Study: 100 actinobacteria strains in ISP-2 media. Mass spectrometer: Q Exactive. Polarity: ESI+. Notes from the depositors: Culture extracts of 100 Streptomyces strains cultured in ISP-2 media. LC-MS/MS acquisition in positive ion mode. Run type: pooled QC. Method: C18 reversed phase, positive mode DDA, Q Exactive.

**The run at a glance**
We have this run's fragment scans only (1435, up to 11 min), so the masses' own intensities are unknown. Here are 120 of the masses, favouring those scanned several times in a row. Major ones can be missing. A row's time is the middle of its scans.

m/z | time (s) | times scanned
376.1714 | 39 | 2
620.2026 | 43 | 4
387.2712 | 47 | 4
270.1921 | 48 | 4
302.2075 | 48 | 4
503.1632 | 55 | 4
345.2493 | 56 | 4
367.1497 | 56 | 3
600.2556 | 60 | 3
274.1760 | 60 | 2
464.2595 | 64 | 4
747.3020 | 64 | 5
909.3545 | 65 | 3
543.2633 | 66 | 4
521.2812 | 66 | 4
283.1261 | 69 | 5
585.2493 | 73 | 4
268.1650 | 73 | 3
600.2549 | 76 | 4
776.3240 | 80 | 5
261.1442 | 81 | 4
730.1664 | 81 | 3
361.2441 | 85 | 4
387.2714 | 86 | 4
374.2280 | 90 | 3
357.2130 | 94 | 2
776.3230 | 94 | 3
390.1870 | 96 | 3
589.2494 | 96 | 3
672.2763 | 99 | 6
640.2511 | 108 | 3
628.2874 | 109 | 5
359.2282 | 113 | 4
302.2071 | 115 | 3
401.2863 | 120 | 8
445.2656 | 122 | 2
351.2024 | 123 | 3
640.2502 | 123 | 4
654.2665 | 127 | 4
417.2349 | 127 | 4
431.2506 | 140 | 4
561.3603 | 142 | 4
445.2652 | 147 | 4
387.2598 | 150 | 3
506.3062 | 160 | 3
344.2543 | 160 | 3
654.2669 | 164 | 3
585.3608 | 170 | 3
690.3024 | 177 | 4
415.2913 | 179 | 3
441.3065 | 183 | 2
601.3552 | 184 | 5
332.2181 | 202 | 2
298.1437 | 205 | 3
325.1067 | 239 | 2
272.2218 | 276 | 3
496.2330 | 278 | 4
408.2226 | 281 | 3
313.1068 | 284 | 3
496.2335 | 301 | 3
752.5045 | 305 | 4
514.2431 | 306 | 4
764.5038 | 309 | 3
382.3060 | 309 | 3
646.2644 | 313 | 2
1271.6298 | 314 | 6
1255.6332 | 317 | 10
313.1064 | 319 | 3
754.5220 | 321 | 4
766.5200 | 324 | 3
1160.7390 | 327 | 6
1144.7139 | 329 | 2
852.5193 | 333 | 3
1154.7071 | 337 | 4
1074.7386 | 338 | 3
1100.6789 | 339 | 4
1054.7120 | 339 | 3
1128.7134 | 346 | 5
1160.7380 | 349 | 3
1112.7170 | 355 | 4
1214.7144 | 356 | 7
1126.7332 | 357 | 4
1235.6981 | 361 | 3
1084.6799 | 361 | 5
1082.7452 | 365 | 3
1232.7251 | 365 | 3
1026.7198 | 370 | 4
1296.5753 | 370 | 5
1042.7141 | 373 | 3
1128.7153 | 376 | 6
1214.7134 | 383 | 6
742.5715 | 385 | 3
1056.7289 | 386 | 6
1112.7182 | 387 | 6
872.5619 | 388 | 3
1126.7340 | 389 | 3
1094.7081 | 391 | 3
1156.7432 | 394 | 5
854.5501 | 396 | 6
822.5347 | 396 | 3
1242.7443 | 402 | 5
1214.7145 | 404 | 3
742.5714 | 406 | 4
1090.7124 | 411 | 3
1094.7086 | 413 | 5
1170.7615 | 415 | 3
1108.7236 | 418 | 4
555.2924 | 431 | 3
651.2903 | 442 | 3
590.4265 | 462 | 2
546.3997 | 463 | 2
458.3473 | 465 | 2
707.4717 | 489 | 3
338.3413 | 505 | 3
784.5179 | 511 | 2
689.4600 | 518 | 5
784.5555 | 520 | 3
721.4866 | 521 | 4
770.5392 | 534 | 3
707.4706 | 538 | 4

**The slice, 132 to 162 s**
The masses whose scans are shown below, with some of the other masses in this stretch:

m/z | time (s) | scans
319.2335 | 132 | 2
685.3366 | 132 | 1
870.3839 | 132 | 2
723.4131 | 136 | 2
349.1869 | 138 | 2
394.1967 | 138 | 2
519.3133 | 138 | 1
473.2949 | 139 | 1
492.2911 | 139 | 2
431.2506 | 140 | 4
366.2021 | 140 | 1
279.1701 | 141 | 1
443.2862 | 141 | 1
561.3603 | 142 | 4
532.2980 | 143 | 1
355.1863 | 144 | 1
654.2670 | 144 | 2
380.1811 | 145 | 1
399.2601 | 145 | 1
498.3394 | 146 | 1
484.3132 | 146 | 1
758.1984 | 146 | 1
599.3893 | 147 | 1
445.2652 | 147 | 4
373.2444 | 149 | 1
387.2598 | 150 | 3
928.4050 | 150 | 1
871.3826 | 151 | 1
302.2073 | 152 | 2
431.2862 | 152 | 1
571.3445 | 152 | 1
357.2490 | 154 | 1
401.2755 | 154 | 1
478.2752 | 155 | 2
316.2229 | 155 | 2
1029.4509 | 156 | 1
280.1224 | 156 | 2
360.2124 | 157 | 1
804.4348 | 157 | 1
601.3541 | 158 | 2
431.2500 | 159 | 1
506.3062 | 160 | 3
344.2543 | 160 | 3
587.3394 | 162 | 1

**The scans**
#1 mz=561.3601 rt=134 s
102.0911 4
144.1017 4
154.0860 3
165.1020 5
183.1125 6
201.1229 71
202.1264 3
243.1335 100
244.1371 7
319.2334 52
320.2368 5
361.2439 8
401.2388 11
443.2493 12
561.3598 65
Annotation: [M+H]+ of deferoxamine (C25H48N6O8); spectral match. CC(=O)N(O)CCCCCNC(=O)CCC(=O)N(O)CCCCCNC(=O)CCC(=O)N(O)CCCCCN.
Assigned peaks: m/z 102.0911 C5H12NO+; m/z 144.1017 C7H14NO2+; m/z 154.0860 C8H12NO2+; m/z 165.1020 C9H13N2O+; m/z 183.1125 C9H15N2O2+; m/z 201.1229 C9H17N2O3+; m/z 243.1335 C11H19N2O4+; m/z 319.2334 C14H31N4O4+; m/z 361.2439 C16H33N4O5+; m/z 401.2388 C18H33N4O6+ loss of C7H16N2O2; m/z 443.2493 C20H35N4O7+ loss of C5H14N2O; m/z 561.3598 precursor

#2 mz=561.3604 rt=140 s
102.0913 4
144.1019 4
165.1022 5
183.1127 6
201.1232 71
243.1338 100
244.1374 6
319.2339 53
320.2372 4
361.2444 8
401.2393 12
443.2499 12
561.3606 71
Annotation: C25H48N6O8, seen as [M+H]+. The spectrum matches deferoxamine, CC(=O)N(O)CCCCCNC(=O)CCC(=O)N(O)CCCCCNC(=O)CCC(=O)N(O)CCCCCN (MSI level 2).
Assigned peaks: m/z 102.0913 C5H12NO+; m/z 144.1019 C7H14NO2+; m/z 165.1022 C9H13N2O+; m/z 183.1127 C9H15N2O2+; m/z 201.1232 C9H17N2O3+; m/z 243.1338 C11H19N2O4+; m/z 319.2339 C14H31N4O4+; m/z 361.2444 C16H33N4O5+; m/z 401.2393 C18H33N4O6+ loss of C7H16N2O2; m/z 443.2499 C20H35N4O7+ loss of C5H14N2O; m/z 561.3606 precursor

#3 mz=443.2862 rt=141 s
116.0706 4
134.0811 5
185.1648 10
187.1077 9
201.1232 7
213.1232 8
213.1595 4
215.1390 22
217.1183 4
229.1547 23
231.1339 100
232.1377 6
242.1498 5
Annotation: Tentative composition C21H39N4O6+. This scan alone may not settle the call. Estimated probability 0.72.
Assigned peaks: m/z 134.0811 C5H12NO3+; m/z 185.1648 C10H21N2O+; m/z 187.1077 C8H15N2O3+; m/z 201.1232 C9H17N2O3+; m/z 213.1232 C10H17N2O3+; m/z 213.1595 C11H21N2O2+; m/z 215.1390 C10H19N2O3+; m/z 217.1183 C9H17N2O4+; m/z 229.1547 C11H21N2O3+; m/z 231.1339 C10H19N2O4+; m/z 242.1498 C11H20N3O3+

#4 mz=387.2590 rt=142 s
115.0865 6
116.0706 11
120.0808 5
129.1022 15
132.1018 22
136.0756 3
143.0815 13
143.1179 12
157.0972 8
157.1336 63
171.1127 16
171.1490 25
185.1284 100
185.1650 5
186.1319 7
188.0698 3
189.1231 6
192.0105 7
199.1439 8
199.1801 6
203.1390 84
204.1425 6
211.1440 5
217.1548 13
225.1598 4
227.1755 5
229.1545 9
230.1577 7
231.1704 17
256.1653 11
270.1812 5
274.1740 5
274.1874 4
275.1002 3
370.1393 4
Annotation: Likely formula C18H34N4O5 ([M+H]+, ion C18H35N4O5+). Estimated probability 0.97.
Assigned peaks: m/z 115.0865 C5H11N2O+; m/z 116.0706 C5H10NO2+; m/z 120.0808 C8H10N+; m/z 129.1022 C6H13N2O+; m/z 132.1018 C6H14NO2+; m/z 143.0815 C6H11N2O2+; m/z 143.1179 C7H15N2O+; m/z 157.0972 C7H13N2O2+; m/z 157.1336 C8H17N2O+; m/z 171.1127 C8H15N2O2+; m/z 171.1490 C9H19N2O+; m/z 185.1284 C9H17N2O2+; m/z 185.1650 C10H21N2O+; m/z 189.1231 C8H17N2O3+ loss of C10H18N2O2; m/z 199.1439 C10H19N2O2+ loss of C8H16N2O3; m/z 199.1801 C11H23N2O+ loss of C7H12N2O4; m/z 203.1390 C9H19N2O3+ loss of C9H16N2O2; m/z 211.1440 C11H19N2O2+ loss of C7H16N2O3; m/z 217.1548 C10H21N2O3+ loss of C8H14N2O2; m/z 225.1598 C12H21N2O2+ loss of C6H14N2O3; m/z 227.1755 C12H23N2O2+ loss of C6H12N2O3; m/z 229.1545 C11H21N2O3+ loss of C7H14N2O2; m/z 231.1704 C11H23N2O3+ loss of C7H12N2O2; m/z 256.1653 C12H22N3O3+ loss of C6H13NO2; m/z 270.1812 C13H24N3O3+ loss of C5H11NO2

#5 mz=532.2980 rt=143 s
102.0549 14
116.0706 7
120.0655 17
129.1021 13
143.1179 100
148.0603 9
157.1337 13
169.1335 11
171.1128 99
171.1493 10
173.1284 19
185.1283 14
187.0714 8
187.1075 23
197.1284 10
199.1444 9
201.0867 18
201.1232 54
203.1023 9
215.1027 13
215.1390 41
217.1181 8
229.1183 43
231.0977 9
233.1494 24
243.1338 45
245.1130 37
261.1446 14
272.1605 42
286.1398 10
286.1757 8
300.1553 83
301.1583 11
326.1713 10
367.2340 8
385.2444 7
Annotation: Likely formula C23H41N5O9 ([M+H]+, ion C23H42N5O9+). Estimated probability 0.95.
Assigned peaks: m/z 102.0549 C4H8NO2+; m/z 116.0706 C5H10NO2+; m/z 120.0655 C4H10NO3+; m/z 129.1021 C6H13N2O+; m/z 143.1179 C7H15N2O+; m/z 148.0603 C5H10NO4+; m/z 157.1337 C8H17N2O+; m/z 169.1335 C9H17N2O+; m/z 171.1128 C8H15N2O2+; m/z 171.1493 C9H19N2O+; m/z 173.1284 C8H17N2O2+; m/z 185.1283 C9H17N2O2+; m/z 187.0714 C7H11N2O4+; m/z 187.1075 C8H15N2O3+; m/z 197.1284 C10H17N2O2+; m/z 199.1444 C10H19N2O2+; m/z 201.0867 C8H13N2O4+; m/z 201.1232 C9H17N2O3+; m/z 203.1023 C8H15N2O4+; m/z 215.1027 C9H15N2O4+; m/z 215.1390 C10H19N2O3+; m/z 217.1181 C9H17N2O4+; m/z 229.1183 C10H17N2O4+; m/z 231.0977 C9H15N2O5+; m/z 233.1494 C10H21N2O4+; m/z 243.1338 C11H19N2O4+; m/z 245.1130 C10H17N2O5+; m/z 261.1446 C11H21N2O5+; m/z 272.1605 C12H22N3O4+; m/z 286.1398 C12H20N3O5+; m/z 286.1757 C13H24N3O4+; m/z 300.1553 C13H22N3O5+; m/z 326.1713 C15H24N3O5+; m/z 367.2340 C18H31N4O4+ loss of C5H11NO5

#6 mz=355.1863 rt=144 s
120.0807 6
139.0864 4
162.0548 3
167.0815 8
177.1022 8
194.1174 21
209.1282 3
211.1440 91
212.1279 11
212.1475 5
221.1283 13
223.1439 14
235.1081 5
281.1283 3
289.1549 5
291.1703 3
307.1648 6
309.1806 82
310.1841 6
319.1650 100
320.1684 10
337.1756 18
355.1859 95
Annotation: Tentatively CC(C)CC1C(=O)N2CCCC2C2(O)OC(C(=O)O)(C(C)C)C(=O)N12 or a related isomer (C17H26N2O6, [M+H]+). Estimated probability 0.50.
Ranked candidates for C17H26N2O6 [M+H]+: CC(C)CC1C(=O)N2CCCC2C2(O)OC(C(=O)O)(C(C)C)C(=O)N12 0.27; something else 0.73
Assigned peaks: m/z 120.0807 C8H10N+; m/z 167.0815 C8H11N2O2+ loss of C9H16O4; m/z 177.1022 C10H13N2O+ loss of C7H14O5; m/z 194.1174 C11H16NO2+ loss of C6H11NO4; m/z 211.1440 C11H19N2O2+ loss of C6H8O4; m/z 212.1279 C11H18NO3+ loss of C6H9NO3; m/z 221.1283 C12H17N2O2+ loss of C5H10O4; m/z 223.1439 C12H19N2O2+ loss of C5H8O4; m/z 235.1081 C12H15N2O3+ loss of C5H12O3; m/z 289.1549 C16H21N2O3+; m/z 307.1648 C16H23N2O4+ loss of CH4O2; m/z 309.1806 C16H25N2O4+ loss of CH2O2; m/z 319.1650 C17H23N2O4+ loss of 2 H2O; m/z 337.1756 C17H25N2O5+ loss of H2O; m/z 355.1859 precursor

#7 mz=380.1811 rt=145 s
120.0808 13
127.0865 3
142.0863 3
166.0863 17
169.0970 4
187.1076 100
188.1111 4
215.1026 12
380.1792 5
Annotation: Likely Asp-Val-Phe, CC(C)C(NC(=O)C(N)CC(=O)O)C(=O)NC(Cc1ccccc1)C(=O)O or a close isomer (C18H25N3O6, [M+H]+). Estimated probability 0.71.
Assigned peaks: m/z 120.0808 C8H10N+; m/z 166.0863 C9H12NO2+; m/z 187.1076 C8H15N2O3+ loss of C10H11NO3; m/z 215.1026 C9H15N2O4+ loss of C9H11NO2; m/z 380.1792 precursor

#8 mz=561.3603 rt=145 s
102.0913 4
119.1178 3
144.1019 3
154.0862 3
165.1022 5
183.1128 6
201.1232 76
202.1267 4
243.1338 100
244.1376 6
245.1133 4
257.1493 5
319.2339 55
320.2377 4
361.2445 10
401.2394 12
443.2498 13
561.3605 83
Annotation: [M+H]+ of deferoxamine (C25H48N6O8); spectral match. CC(=O)N(O)CCCCCNC(=O)CCC(=O)N(O)CCCCCNC(=O)CCC(=O)N(O)CCCCCN.
Assigned peaks: m/z 102.0913 C5H12NO+; m/z 119.1178 C5H15N2O+; m/z 144.1019 C7H14NO2+; m/z 154.0862 C8H12NO2+; m/z 165.1022 C9H13N2O+; m/z 183.1128 C9H15N2O2+; m/z 201.1232 C9H17N2O3+; m/z 243.1338 C11H19N2O4+; m/z 319.2339 C14H31N4O4+; m/z 361.2445 C16H33N4O5+; m/z 401.2394 C18H33N4O6+ loss of C7H16N2O2; m/z 443.2498 C20H35N4O7+ loss of C5H14N2O; m/z 561.3605 precursor

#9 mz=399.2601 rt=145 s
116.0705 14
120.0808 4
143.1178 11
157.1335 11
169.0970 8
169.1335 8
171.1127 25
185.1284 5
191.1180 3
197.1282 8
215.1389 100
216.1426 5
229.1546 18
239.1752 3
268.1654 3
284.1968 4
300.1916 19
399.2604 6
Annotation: Likely formula C19H34N4O5 ([M+H]+, ion C19H35N4O5+). Estimated probability 0.99.
Assigned peaks: m/z 116.0705 C5H10NO2+; m/z 143.1178 C7H15N2O+; m/z 157.1335 C8H17N2O+; m/z 169.0970 C8H13N2O2+; m/z 169.1335 C9H17N2O+; m/z 171.1127 C8H15N2O2+; m/z 185.1284 C9H17N2O2+; m/z 197.1282 C10H17N2O2+; m/z 215.1389 C10H19N2O3+ loss of C9H16N2O2; m/z 229.1546 C11H21N2O3+ loss of C8H14N2O2; m/z 300.1916 C14H26N3O4+ loss of C5H9NO; m/z 399.2604 precursor

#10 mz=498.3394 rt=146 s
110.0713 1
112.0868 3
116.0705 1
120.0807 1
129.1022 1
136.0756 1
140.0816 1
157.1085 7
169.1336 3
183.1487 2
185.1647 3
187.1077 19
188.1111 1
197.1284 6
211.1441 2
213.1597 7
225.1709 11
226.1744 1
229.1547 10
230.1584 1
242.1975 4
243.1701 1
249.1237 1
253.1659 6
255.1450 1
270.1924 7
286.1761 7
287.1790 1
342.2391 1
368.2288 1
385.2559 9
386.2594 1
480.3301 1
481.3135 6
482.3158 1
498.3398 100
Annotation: Likely formula C23H43N7O5 ([M+H]+, ion C23H44N7O5+). Estimated probability 0.99.
Assigned peaks: m/z 110.0713 C5H8N3+; m/z 112.0868 C5H10N3+; m/z 116.0705 C5H10NO2+; m/z 120.0807 C8H10N+; m/z 129.1022 C6H13N2O+; m/z 136.0756 C8H10NO+; m/z 140.0816 C6H10N3O+; m/z 157.1085 C6H13N4O+; m/z 169.1336 C9H17N2O+; m/z 183.1487 C10H19N2O+; m/z 185.1647 C10H21N2O+; m/z 187.1077 C8H15N2O3+; m/z 197.1284 C10H17N2O2+; m/z 211.1441 C11H19N2O2+; m/z 213.1597 C11H21N2O2+; m/z 225.1709 C11H21N4O+; m/z 229.1547 C11H21N2O3+; m/z 242.1975 C11H24N5O+; m/z 243.1701 C12H23N2O3+; m/z 249.1237 C13H17N2O3+; m/z 253.1659 C12H21N4O2+; m/z 255.1450 C11H19N4O3+; m/z 270.1924 C12H24N5O2+; m/z 286.1761 C13H24N3O4+; m/z 342.2391 C17H32N3O4+ loss of C6H12N4O; m/z 368.2288 C17H30N5O4+ loss of C6H14N2O; m/z 385.2559 C17H33N6O4+ loss of C6H11NO; m/z 480.3301 C23H42N7O4+ loss of H2O; m/z 481.3135 C23H41N6O5+ loss of NH3; m/z 498.3398 precursor

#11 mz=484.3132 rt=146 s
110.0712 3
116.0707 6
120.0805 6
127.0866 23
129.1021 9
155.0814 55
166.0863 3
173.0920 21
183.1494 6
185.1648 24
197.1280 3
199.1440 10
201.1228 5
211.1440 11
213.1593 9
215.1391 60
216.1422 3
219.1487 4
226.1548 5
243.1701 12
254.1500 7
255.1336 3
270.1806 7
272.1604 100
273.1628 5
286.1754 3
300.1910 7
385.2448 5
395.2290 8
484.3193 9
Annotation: Likely formula C23H41N5O6 ([M+H]+, ion C23H42N5O6+). Estimated probability 0.96.
Ranked candidates for C23H41N5O6 [M+H]+: CC(C)CC(NC(=O)C(N)C(C)C)C(=O)NCC(=O)N1CCCC1C(=O)NC(C(=O)O)C(C)C 0.21; CCC(C)C(NC(=O)C(N)C(C)C)C(=O)NCC(=O)N1CCCC1C(=O)NC(C(=O)O)C(C)C (in silico) 0.06; CCC(C)C(N)C(=O)NC(C(=O)NCC(=O)N1CCCC1C(=O)NC(C(=O)O)C(C)C)C(C)C (in silico) 0.03; something else 0.70
Assigned peaks: m/z 116.0707 C5H10NO2+; m/z 120.0805 C8H10N+; m/z 127.0866 C6H11N2O+; m/z 129.1021 C6H13N2O+; m/z 155.0814 C7H11N2O2+; m/z 173.0920 C7H13N2O3+; m/z 183.1494 C10H19N2O+; m/z 185.1648 C10H21N2O+; m/z 199.1440 C10H19N2O2+; m/z 201.1228 C9H17N2O3+; m/z 211.1440 C11H19N2O2+; m/z 213.1593 C11H21N2O2+; m/z 215.1391 C10H19N2O3+; m/z 226.1548 C11H20N3O2+; m/z 243.1701 C12H23N2O3+; m/z 254.1500 C12H20N3O3+; m/z 270.1806 C13H24N3O3+; m/z 272.1604 C12H22N3O4+; m/z 300.1910 C14H26N3O4+ loss of C9H16N2O2; m/z 385.2448 C18H33N4O5+ loss of C5H9NO; m/z 395.2290 C19H31N4O5+ loss of C4H11NO

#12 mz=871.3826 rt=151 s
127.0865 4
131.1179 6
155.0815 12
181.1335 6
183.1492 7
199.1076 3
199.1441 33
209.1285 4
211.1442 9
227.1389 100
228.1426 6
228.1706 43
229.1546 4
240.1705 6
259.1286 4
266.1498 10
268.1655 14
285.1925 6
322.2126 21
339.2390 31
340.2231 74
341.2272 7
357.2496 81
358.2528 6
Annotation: Small ions: 155.0815 C7H11N2O2+, 131.1179 C6H15N2O+.

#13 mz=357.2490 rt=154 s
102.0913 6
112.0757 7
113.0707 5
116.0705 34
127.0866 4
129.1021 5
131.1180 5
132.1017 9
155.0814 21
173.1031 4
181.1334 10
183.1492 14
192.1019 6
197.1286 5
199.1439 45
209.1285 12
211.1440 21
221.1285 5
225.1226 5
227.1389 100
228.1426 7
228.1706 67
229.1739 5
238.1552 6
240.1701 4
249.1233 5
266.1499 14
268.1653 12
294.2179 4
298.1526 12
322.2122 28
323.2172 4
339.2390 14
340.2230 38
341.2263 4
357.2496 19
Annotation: Composition C17H33N4O4+; not identified further. Estimated probability 0.99.
Assigned peaks: m/z 102.0913 C5H12NO+; m/z 112.0757 C6H10NO+; m/z 113.0707 C5H9N2O+; m/z 116.0705 C5H10NO2+; m/z 127.0866 C6H11N2O+; m/z 129.1021 C6H13N2O+; m/z 131.1180 C6H15N2O+; m/z 132.1017 C6H14NO2+; m/z 155.0814 C7H11N2O2+; m/z 181.1334 C10H17N2O+ loss of C7H16N2O3; m/z 183.1492 C10H19N2O+ loss of C7H14N2O3; m/z 192.1019 C11H14NO2+; m/z 197.1286 C10H17N2O2+ loss of C7H16N2O2; m/z 199.1439 C10H19N2O2+ loss of C7H14N2O2; m/z 209.1285 C11H17N2O2+ loss of C6H16N2O2; m/z 211.1440 C11H19N2O2+ loss of C6H14N2O2; m/z 225.1226 C11H17N2O3+ loss of C6H16N2O; m/z 227.1389 C11H19N2O3+ loss of C6H14N2O; m/z 228.1706 C11H22N3O2+ loss of C6H11NO2; m/z 238.1552 C12H20N3O2+ loss of C5H13NO2; m/z 268.1653 C13H22N3O3+ loss of C4H11NO; m/z 322.2122 C17H28N3O3+ loss of H2O + NH3; m/z 339.2390 C17H31N4O3+ loss of H2O; m/z 340.2230 C17H30N3O4+ loss of NH3; m/z 357.2496 precursor

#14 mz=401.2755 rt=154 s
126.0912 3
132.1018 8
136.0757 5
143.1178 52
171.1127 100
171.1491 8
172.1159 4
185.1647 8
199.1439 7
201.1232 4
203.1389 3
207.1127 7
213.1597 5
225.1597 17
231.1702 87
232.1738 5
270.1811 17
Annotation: Likely formula C19H36N4O5 ([M+H]+, ion C19H37N4O5+). Estimated probability 1.00.
Assigned peaks: m/z 132.1018 C6H14NO2+; m/z 136.0757 C8H10NO+; m/z 143.1178 C7H15N2O+; m/z 171.1127 C8H15N2O2+; m/z 171.1491 C9H19N2O+; m/z 185.1647 C10H21N2O+; m/z 199.1439 C10H19N2O2+; m/z 201.1232 C9H17N2O3+; m/z 207.1127 C11H15N2O2+; m/z 213.1597 C11H21N2O2+ loss of C8H16N2O3; m/z 225.1597 C12H21N2O2+ loss of C7H16N2O3; m/z 231.1702 C11H23N2O3+ loss of C8H14N2O2; m/z 270.1811 C13H24N3O3+ loss of C6H13NO2

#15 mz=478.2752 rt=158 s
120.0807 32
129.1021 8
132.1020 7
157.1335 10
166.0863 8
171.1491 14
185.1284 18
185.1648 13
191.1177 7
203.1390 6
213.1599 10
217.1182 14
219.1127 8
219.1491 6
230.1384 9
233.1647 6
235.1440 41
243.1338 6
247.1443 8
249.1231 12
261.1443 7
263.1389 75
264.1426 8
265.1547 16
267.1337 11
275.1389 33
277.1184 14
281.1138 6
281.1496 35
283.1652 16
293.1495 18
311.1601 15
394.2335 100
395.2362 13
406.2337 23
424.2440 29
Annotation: Neutral losses: 3 H2O to 424.2440. Small ions: 171.1491 C9H19N2O+, 166.0863 C9H12NO2+, 157.1335 C8H17N2O+, 132.1020 C6H14NO2+, 129.1021 C6H13N2O+, 120.0807 C8H10N+. Often a marker: 120.0807 (phenylalanine immonium); isomers are possible.

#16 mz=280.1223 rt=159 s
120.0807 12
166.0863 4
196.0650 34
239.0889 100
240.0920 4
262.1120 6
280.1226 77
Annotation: Composition C12H18N5OS+; not identified further. This scan alone may not settle the call.

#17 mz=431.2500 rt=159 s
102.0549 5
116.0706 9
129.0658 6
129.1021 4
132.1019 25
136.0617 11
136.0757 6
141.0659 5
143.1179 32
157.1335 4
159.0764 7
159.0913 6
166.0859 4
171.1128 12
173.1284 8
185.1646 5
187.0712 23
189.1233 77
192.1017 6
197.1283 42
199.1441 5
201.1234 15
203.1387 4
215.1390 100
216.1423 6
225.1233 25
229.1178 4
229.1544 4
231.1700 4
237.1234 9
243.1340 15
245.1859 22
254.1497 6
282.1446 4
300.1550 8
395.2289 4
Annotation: Likely formula C19H34N4O7 ([M+H]+, ion C19H35N4O7+). Estimated probability 0.98.
Assigned peaks: m/z 102.0549 C4H8NO2+; m/z 116.0706 C5H10NO2+; m/z 129.0658 C5H9N2O2+; m/z 129.1021 C6H13N2O+; m/z 132.1019 C6H14NO2+; m/z 136.0757 C8H10NO+; m/z 141.0659 C6H9N2O2+; m/z 143.1179 C7H15N2O+; m/z 159.0764 C6H11N2O3+; m/z 159.0913 C10H11N2+; m/z 166.0859 C9H12NO2+; m/z 171.1128 C8H15N2O2+; m/z 173.1284 C8H17N2O2+; m/z 185.1646 C10H21N2O+; m/z 187.0712 C7H11N2O4+; m/z 189.1233 C8H17N2O3+; m/z 192.1017 C11H14NO2+; m/z 197.1283 C10H17N2O2+; m/z 199.1441 C10H19N2O2+; m/z 201.1234 C9H17N2O3+; m/z 215.1390 C10H19N2O3+; m/z 225.1233 C11H17N2O3+; m/z 229.1178 C10H17N2O4+; m/z 231.1700 C11H23N2O3+; m/z 237.1234 C12H17N2O3+ loss of C7H18N2O4; m/z 243.1340 C11H19N2O4+ loss of C8H16N2O3; m/z 245.1859 C12H25N2O3+ loss of C7H10N2O4; m/z 254.1497 C12H20N3O3+ loss of C7H15NO4; m/z 282.1446 C13H20N3O4+ loss of C6H15NO3; m/z 300.1550 C13H22N3O5+ loss of C6H13NO2

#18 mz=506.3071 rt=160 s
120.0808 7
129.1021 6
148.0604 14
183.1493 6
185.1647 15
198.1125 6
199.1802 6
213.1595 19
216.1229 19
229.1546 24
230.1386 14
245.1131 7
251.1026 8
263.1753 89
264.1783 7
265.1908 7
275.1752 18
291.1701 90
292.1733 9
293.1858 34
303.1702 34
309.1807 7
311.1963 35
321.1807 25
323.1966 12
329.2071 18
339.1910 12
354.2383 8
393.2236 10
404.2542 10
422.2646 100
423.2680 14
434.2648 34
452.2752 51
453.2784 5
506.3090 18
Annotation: Neutral losses: 3 H2O to 452.2752. Small ions: 148.0604 C5H10NO4+, 129.1021 C6H13N2O+, 120.0808 C8H10N+.

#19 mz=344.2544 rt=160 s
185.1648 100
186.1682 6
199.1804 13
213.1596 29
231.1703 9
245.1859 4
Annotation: Tentatively Ile-Val-Leu, CCC(C)C(N)C(=O)NC(C(=O)NC(CC(C)C)C(=O)O)C(C)C or a related isomer (C17H33N3O4, [M+H]+). Estimated probability 0.51. Likely class: Polypeptides.
Assigned peaks: m/z 185.1648 C10H21N2O+ loss of C7H13NO3; m/z 199.1804 C11H23N2O+ loss of C6H11NO3; m/z 213.1596 C11H21N2O2+ loss of C6H13NO2; m/z 231.1703 C11H23N2O3+ loss of C6H11NO

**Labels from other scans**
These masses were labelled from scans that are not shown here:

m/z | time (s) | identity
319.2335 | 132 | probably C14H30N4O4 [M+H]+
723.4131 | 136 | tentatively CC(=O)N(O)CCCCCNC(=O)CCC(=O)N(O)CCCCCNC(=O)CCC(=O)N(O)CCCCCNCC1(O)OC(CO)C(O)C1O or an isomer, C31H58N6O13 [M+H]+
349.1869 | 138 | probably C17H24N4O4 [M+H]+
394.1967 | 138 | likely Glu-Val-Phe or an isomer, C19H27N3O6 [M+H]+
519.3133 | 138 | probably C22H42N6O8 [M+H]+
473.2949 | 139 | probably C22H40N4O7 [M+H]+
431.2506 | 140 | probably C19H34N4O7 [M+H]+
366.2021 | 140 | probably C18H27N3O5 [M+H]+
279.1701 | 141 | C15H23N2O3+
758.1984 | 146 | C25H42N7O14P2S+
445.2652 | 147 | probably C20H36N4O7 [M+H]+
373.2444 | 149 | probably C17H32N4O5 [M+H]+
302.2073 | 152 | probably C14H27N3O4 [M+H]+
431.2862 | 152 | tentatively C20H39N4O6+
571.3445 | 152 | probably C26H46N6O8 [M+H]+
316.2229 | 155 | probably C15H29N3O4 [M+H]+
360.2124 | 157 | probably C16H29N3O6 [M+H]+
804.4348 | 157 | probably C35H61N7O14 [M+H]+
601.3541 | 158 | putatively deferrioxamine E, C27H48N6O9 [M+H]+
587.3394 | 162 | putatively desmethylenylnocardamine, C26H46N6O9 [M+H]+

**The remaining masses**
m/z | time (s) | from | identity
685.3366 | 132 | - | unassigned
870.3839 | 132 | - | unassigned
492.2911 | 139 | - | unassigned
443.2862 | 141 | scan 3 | tentatively C21H39N4O6+
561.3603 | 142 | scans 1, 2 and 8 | putatively deferoxamine, C25H48N6O8 [M+H]+
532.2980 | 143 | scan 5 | probably C23H41N5O9 [M+H]+
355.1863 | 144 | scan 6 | tentatively CC(C)CC1C(=O)N2CCCC2C2(O)OC(C(=O)O)(C(C)C)C(=O)N12 or an isomer, C17H26N2O6 [M+H]+
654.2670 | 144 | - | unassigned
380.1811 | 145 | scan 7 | likely Asp-Val-Phe or an isomer, C18H25N3O6 [M+H]+
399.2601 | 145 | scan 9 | probably C19H34N4O5 [M+H]+
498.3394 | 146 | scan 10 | probably C23H43N7O5 [M+H]+
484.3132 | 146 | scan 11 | probably C23H41N5O6 [M+H]+
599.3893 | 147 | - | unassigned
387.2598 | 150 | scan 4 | probably C18H34N4O5 [M+H]+
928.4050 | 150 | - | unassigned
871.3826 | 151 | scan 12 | unassigned
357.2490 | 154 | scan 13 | C17H33N4O4+
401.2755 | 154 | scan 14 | probably C19H36N4O5 [M+H]+
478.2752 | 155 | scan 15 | unassigned
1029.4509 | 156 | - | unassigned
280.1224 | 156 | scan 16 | probably C12H18N5OS+
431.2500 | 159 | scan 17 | probably C19H34N4O7 [M+H]+
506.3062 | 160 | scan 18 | unassigned
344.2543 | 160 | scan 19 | tentatively Ile-Val-Leu or an isomer, C17H33N3O4 [M+H]+